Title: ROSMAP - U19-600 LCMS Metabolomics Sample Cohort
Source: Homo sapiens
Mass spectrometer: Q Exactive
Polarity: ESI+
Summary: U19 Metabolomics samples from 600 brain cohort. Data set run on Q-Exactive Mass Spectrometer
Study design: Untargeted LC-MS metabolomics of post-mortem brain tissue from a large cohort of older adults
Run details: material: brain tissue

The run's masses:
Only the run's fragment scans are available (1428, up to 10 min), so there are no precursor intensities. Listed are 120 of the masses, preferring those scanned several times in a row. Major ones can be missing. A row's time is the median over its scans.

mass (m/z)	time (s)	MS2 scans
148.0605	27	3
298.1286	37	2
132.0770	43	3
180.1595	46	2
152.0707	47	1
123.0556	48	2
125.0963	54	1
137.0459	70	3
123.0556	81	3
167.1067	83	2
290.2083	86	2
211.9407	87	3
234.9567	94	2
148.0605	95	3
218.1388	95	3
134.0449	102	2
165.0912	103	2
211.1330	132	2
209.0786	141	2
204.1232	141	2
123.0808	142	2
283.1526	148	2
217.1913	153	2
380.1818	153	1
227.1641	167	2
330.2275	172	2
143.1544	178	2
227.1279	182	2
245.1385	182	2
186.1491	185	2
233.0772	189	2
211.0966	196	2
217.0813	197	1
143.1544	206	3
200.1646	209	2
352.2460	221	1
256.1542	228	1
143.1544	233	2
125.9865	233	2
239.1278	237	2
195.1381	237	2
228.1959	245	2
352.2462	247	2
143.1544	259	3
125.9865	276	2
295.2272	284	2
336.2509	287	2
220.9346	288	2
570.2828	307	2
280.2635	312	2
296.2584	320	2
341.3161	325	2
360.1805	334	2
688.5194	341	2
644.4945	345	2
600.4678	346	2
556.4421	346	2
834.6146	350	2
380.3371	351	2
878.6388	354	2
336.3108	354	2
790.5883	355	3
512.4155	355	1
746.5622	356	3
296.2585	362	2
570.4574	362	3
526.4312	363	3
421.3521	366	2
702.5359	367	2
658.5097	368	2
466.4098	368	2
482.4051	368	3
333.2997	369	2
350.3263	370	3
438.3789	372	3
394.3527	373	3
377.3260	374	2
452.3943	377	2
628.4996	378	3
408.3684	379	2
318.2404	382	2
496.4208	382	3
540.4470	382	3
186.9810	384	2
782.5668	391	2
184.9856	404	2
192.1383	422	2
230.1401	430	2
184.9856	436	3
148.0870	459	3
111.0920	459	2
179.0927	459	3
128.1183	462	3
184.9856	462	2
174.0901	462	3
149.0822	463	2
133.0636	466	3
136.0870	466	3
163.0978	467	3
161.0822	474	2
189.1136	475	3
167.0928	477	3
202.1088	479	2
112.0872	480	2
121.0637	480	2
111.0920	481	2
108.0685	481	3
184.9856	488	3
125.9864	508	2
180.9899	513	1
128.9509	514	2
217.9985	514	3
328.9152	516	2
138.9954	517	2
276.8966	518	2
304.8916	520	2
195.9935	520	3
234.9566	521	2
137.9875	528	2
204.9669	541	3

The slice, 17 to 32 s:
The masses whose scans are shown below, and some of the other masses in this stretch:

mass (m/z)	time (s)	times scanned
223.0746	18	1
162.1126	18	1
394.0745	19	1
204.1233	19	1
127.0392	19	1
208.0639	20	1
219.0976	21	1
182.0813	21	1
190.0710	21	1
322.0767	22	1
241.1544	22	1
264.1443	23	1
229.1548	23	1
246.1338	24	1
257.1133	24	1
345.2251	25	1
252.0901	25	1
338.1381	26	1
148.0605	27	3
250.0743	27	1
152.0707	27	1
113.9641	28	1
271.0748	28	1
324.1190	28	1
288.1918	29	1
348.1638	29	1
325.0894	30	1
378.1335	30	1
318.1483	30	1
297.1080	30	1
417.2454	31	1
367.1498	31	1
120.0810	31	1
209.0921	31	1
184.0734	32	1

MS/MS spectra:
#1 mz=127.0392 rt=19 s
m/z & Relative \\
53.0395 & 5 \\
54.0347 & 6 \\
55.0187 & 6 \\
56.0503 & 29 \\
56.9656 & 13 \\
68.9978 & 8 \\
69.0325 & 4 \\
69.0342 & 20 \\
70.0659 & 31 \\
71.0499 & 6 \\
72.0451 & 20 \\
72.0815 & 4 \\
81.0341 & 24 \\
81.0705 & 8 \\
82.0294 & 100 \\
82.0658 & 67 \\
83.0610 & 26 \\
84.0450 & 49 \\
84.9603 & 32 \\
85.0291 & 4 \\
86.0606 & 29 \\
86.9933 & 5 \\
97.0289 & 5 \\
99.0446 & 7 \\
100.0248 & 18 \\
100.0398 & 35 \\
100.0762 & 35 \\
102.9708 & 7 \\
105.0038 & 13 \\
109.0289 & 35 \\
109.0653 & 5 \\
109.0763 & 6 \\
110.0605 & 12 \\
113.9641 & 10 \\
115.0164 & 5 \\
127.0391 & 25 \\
Losses from the precursor: H2O to 109.0289, CH2O2 to 81.0341. Low-mass fragments fit 109.0289 C6H5O2+, 99.0446 C5H7O2+, 82.0294 C4H4NO+, 81.0341 C5H5O+.

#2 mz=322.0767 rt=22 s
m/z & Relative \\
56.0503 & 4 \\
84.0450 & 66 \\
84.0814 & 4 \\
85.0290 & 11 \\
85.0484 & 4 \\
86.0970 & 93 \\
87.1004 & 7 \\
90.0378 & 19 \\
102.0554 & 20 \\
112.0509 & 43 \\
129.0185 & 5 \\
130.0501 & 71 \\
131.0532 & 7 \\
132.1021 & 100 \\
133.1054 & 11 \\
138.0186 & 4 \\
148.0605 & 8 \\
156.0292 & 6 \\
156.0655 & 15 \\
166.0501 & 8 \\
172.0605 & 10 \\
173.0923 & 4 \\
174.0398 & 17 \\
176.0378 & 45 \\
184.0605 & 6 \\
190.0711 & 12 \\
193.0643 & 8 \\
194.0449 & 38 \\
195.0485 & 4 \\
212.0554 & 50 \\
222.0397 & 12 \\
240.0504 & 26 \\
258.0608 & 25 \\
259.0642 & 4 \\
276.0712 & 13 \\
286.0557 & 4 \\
Losses from the precursor: CH2O2 to 276.0712, CH2O2 + H2O to 258.0608. Peaks explained: 212.0554 C9H10NO5+, 130.0501 C5H8NO3+, 86.0970 C5H12N+, 84.0450 C4H6NO+. C11H16NO10+; most likely C11H15NO10 as [M+H]+. No structure assigned. Likely class: Carboxylic acids and derivatives.
Possible structures for C11H15NO10 [M+H]+ (probability):
O=C(O)CCC(NC(=O)CC(O)(CC(=O)O)C(=O)O)C(=O)O (41%)
O=C(O)CCC(NC(=O)C(O)(CC(=O)O)CC(=O)O)C(=O)O (8%)
other (51%)

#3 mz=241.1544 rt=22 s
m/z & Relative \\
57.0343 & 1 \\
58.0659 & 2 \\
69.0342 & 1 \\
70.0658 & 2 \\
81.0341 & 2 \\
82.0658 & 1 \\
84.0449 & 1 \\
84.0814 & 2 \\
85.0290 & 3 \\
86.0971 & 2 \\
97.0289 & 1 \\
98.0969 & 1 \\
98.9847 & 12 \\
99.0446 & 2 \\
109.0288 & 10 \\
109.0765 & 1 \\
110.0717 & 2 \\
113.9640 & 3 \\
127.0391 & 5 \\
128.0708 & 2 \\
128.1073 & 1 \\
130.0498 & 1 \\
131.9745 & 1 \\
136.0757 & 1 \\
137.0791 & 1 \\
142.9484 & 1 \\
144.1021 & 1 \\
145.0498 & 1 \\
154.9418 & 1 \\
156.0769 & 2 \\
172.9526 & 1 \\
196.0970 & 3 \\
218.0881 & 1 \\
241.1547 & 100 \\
Losses from the precursor: C2H7N to 196.0970. Tentative composition C12H21N2O3+. This scan alone may not settle the call.

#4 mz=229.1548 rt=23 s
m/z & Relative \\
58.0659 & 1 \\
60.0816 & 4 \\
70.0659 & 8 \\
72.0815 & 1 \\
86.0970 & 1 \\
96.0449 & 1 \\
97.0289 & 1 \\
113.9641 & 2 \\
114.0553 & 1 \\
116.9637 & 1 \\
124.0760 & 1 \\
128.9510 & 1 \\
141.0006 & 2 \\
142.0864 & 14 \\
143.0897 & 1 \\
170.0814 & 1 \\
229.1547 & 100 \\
Fragments: 142.0864 C7H12NO2+, 70.0659 C4H8N+. Tentatively Tmap, CC(C(=O)N1CCCC1C(=O)[O-])[N+](C)(C)C (C11H21N2O3, [M]+). Likely class: Carboxylic acids and derivatives.
Possible structures for C11H20N2O3 [M]+ (probability):
Tmap, CC(C(=O)N1CCCC1C(=O)[O-])[N+](C)(C)C (69%)
other (31%)

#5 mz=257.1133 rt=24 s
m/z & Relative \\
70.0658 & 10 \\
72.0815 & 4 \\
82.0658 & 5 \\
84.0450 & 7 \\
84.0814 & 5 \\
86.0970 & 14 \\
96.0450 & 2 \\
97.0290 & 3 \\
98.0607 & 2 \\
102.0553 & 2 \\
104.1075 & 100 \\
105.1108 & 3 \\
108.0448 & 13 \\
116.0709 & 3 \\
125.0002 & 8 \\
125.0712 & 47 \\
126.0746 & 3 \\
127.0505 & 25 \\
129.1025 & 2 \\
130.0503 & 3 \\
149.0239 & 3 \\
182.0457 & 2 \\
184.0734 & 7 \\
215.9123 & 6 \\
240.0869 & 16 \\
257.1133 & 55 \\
Losses from the precursor: NH3 to 240.0869, C5H8O4 to 125.0712. Peaks explained: 240.0869 C11H14NO5+, 127.0505 C5H7N2O2+, 125.0712 C6H9N2O+, 108.0448 C6H6NO+, 104.1075 C5H14NO+, 86.0970 C5H12N+. Tentatively 1-(beta-Ribofuranosyl)-1,4-dihydronicotinamide, NC(=O)C1=CN(C2OC(CO)C(O)C2O)C=CC1 (C11H16N2O5, [M+H]+).
Possible structures for C11H16N2O5 [M+H]+ (probability):
1-(beta-Ribofuranosyl)-1,4-dihydronicotinamide, NC(=O)C1=CN(C2OC(CO)C(O)C2O)C=CC1 (61%)
other (39%)

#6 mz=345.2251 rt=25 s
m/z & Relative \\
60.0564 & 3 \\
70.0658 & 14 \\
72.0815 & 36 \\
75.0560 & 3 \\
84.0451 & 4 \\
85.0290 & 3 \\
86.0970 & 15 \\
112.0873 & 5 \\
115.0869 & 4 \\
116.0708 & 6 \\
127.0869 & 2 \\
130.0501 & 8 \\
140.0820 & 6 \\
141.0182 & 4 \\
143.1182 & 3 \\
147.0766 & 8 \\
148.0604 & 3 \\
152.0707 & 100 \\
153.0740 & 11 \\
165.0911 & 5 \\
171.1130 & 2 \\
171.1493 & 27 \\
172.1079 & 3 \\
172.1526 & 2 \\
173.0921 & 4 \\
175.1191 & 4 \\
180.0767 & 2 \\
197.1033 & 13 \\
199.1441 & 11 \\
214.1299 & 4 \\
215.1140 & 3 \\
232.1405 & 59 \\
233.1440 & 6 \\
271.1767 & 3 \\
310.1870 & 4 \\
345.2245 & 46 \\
Low-mass fragments fit 171.1493 C9H19N2O+, 152.0707 C8H10NO2+, 140.0820 C6H10N3O+, 130.0501 C5H8NO3+, 86.0970 C5H12N+.

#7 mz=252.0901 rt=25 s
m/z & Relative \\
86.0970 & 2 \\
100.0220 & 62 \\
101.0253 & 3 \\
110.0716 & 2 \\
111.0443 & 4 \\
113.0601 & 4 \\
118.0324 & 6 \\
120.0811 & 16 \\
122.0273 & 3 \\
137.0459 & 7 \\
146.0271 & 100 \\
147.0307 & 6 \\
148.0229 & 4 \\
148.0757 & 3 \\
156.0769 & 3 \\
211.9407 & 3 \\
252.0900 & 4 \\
Candidate ion formulas, none certain: C9H18NO5S+ 0.77. Top candidate: [M+H]+ of C9H17NO5S. Assuming C9H18NO5S+: fragment formulas: 146.0271 C5H8NO2S+, 120.0811 C8H10N+, 118.0324 C4H8NOS+, 100.0220 C4H6NS+.

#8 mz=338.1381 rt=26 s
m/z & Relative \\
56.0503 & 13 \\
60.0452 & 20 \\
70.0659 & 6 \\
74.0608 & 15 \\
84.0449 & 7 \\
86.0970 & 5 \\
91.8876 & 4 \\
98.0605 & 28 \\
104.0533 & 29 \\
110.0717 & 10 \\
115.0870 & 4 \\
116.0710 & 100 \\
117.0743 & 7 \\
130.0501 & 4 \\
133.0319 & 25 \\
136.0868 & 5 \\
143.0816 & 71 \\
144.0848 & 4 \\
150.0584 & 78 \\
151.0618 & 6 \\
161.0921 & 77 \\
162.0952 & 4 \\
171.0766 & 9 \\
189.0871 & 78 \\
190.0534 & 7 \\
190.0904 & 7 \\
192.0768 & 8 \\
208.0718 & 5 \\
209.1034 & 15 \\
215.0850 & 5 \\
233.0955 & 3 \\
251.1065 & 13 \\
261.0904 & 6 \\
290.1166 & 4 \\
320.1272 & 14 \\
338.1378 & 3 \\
Losses from the precursor: H2O to 320.1272. Tentatively Ser-Thr-Met, CSCCC(NC(=O)C(NC(=O)C(N)CO)C(C)O)C(=O)O or a related isomer (C12H23N3O6S, [M+H]+). Likely class: Carboxylic acids and derivatives.
Possible structures for C12H23N3O6S [M+H]+ (probability):
Ser-Thr-Met, CSCCC(NC(=O)C(NC(=O)C(N)CO)C(C)O)C(=O)O (41%)
other (59%)

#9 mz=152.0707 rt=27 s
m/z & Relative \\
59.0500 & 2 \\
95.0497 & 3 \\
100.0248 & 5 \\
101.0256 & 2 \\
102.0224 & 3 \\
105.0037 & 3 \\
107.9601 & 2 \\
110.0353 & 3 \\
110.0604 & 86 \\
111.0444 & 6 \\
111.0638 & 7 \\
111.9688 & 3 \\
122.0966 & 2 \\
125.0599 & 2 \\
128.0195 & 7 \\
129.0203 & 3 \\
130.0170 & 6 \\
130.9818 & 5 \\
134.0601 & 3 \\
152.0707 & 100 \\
Losses from the precursor: C2H2O to 110.0604. Assigned ions: 111.0444 C6H7O2+, 110.0604 C6H8NO+. [M+H]+ of C8H9NO2; probably Acetaminophen, CC(=O)Nc1ccc(O)cc1 or a near isomer.
Possible structures for C8H9NO2 [M+H]+ (probability):
Acetaminophen, CC(=O)Nc1ccc(O)cc1 (46%)
other (54%)

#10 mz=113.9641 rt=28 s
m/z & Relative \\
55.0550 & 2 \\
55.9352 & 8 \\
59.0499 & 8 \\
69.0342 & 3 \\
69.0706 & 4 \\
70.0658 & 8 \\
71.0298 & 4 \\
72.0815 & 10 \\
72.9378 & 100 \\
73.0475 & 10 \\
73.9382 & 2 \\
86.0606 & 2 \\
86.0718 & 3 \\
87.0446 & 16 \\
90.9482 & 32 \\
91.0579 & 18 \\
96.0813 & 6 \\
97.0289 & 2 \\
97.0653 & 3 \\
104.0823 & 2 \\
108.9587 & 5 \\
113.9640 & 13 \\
Probably not a sample metabolite as such: iron adduct ion, FeC2H4NO+.

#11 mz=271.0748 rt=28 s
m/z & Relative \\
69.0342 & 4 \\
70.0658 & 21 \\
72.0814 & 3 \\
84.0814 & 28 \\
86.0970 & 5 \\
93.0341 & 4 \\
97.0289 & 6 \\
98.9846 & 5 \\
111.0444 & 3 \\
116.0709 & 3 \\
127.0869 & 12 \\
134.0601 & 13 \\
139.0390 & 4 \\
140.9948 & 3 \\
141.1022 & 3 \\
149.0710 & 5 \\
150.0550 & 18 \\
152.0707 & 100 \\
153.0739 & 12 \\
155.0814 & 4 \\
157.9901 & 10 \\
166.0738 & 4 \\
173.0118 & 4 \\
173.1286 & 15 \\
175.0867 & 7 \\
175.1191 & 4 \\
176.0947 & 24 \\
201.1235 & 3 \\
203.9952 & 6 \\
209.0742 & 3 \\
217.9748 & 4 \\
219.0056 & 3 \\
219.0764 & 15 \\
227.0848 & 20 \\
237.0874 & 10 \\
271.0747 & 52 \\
Losses from the precursor: H2S to 237.0874, CO2 to 227.0848. C11H15N2O4S+; most likely C11H14N2O4S as [M+H]+. No structure assigned.
Possible structures for C11H14N2O4S [M+H]+ (probability):
Cc1ncc(CO)c(C2NC(C(=O)O)CS2)c1O (23%)
Cc1ncc(CO)c(C=NC(CS)C(=O)O)c1O (in silico) (4%)
other (73%)

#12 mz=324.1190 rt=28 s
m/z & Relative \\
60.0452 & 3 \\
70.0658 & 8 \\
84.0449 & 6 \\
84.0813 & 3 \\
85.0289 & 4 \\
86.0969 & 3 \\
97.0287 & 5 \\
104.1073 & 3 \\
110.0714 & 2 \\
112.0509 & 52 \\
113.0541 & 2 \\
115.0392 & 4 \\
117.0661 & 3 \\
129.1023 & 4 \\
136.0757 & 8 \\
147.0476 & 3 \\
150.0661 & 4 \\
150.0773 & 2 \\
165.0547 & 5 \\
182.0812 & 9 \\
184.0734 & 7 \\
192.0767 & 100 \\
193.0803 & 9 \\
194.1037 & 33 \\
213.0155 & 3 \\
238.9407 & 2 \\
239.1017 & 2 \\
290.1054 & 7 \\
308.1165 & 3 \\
Losses from the precursor: C5H8O4 to 192.0767. Assigned ions: 192.0767 C9H10N3O2+, 182.0812 C9H12NO3+, 112.0509 C4H6N3O+, 70.0658 C4H8N+. C14H18N3O6+; most likely C14H17N3O6 as [M+H]+. No structure assigned.
Possible structures for C14H17N3O6 [M+H]+ (probability):
C#CCCC(=O)Nc1ccn(C2OC(CO)C(O)C2O)c(=O)n1 (in silico) (19%)
other (81%)

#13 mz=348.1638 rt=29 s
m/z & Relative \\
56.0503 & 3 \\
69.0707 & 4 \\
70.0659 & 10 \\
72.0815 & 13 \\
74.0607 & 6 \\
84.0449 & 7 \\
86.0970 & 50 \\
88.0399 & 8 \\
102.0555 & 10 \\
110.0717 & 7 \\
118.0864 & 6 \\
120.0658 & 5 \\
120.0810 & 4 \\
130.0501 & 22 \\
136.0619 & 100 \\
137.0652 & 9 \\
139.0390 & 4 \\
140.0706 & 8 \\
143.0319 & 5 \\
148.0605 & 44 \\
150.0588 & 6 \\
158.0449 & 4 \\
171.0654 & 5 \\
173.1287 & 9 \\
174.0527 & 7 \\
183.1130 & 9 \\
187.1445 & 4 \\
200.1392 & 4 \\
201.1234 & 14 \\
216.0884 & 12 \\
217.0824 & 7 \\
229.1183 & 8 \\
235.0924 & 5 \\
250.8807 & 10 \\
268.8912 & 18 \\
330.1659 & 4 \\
Low-mass fragments fit 173.1287 C8H17N2O2+, 136.0619 C5H6N5+, 130.0501 C5H8NO3+, 102.0555 C4H8NO2+, 86.0970 C5H12N+.

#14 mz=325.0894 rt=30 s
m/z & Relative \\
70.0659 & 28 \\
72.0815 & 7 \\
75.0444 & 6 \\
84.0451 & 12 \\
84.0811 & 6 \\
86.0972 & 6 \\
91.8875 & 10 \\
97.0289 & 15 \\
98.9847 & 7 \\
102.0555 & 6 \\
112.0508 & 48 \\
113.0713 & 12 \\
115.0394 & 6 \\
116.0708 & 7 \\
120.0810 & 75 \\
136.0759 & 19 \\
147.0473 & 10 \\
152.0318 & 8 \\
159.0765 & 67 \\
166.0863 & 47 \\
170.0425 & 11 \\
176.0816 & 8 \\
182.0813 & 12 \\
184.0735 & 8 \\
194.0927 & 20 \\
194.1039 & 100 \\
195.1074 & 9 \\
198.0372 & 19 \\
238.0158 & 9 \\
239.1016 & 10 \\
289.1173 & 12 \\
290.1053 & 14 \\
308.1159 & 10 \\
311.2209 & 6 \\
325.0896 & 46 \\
Low-mass fragments fit 159.0765 C6H11N2O3+, 136.0759 C8H10NO+, 120.0810 C8H10N+, 112.0508 C4H6N3O+, 97.0289 C5H5O2+. Candidate ion formulas, none certain: C11H13N6O6+ 0.16.

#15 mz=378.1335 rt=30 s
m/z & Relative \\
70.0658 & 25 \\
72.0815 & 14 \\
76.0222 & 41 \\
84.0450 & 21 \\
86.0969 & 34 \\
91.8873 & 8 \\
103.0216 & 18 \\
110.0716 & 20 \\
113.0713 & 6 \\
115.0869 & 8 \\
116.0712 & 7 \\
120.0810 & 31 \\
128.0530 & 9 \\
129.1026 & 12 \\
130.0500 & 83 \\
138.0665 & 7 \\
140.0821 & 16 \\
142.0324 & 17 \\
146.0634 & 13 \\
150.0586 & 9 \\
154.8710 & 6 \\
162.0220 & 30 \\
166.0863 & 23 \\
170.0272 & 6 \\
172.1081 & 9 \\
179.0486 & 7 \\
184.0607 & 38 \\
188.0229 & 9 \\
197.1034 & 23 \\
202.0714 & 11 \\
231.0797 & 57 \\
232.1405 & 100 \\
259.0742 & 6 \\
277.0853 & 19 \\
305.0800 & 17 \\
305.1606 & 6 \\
Low-mass fragments fit 130.0500 C5H8NO3+, 120.0810 C8H10N+, 86.0969 C5H12N+, 84.0450 C4H6NO+, 70.0658 C4H8N+.

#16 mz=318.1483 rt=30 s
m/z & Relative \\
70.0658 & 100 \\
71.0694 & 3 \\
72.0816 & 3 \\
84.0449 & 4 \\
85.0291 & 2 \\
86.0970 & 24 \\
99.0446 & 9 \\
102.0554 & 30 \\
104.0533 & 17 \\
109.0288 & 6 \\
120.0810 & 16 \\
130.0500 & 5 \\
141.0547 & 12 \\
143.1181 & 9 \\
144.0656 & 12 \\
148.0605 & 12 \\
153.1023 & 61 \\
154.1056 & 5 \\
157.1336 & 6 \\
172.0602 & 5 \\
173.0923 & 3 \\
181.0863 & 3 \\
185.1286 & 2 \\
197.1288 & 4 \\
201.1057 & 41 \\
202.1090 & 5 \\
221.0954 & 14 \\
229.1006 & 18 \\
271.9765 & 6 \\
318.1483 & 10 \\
Fragments: 229.1006 C10H17N2O2S+, 201.1057 C9H17N2OS+, 153.1023 C8H13N2O+, 102.0554 C4H8NO2+, 86.0970 C5H12N+, 70.0658 C4H8N+. Tentatively Pro-Met-Ala, CSCCC(NC(=O)C1CCCN1)C(=O)NC(C)C(=O)O or a related isomer (C13H23N3O4S, [M+H]+). Likely class: Carboxylic acids and derivatives.

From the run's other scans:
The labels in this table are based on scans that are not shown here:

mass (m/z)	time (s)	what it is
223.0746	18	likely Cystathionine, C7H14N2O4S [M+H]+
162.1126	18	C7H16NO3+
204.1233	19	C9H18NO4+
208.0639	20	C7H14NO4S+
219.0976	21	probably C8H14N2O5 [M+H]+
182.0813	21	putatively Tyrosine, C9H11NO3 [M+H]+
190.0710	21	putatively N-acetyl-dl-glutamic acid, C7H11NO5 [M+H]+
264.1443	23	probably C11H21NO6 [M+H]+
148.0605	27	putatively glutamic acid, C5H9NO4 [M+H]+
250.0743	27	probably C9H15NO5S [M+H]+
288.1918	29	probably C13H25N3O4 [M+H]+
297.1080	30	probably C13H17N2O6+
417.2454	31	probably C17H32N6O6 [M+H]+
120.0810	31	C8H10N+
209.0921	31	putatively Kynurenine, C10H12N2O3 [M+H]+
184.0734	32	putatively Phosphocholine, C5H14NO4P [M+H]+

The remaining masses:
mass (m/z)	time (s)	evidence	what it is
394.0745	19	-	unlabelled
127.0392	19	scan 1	unlabelled
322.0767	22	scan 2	probably C11H15NO10 [M+H]+
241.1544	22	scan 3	tentatively C12H21N2O3+
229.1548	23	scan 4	tentatively Tmap, C11H21N2O3 [M]+
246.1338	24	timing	probably [M+H-H2O]+ of the molecule that gives 264.1443 (C11H21NO6)
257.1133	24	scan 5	tentatively 1-(beta-Ribofuranosyl)-1,4-dihydronicotinamide, C11H16N2O5 [M+H]+
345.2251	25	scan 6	unlabelled
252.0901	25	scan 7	unlabelled
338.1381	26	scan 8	tentatively Ser-Thr-Met or an isomer, C12H23N3O6S [M+H]+
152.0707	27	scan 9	likely Acetaminophen or an isomer, C8H9NO2 [M+H]+
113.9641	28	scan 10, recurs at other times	probably an iron adduct ion (perhaps background, or a peak's tail)
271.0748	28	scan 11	probably C11H14N2O4S [M+H]+
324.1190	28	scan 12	probably C14H17N3O6 [M+H]+
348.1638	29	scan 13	unlabelled
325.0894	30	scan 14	unlabelled
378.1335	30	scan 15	unlabelled
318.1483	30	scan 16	tentatively Pro-Met-Ala or an isomer, C13H23N3O4S [M+H]+
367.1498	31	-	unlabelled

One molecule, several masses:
- At 23 s, 2 masses probably come from one molecule, C11H21NO6: 264.1443 [M+H]+ and 246.1338 [M+H-H2O]+.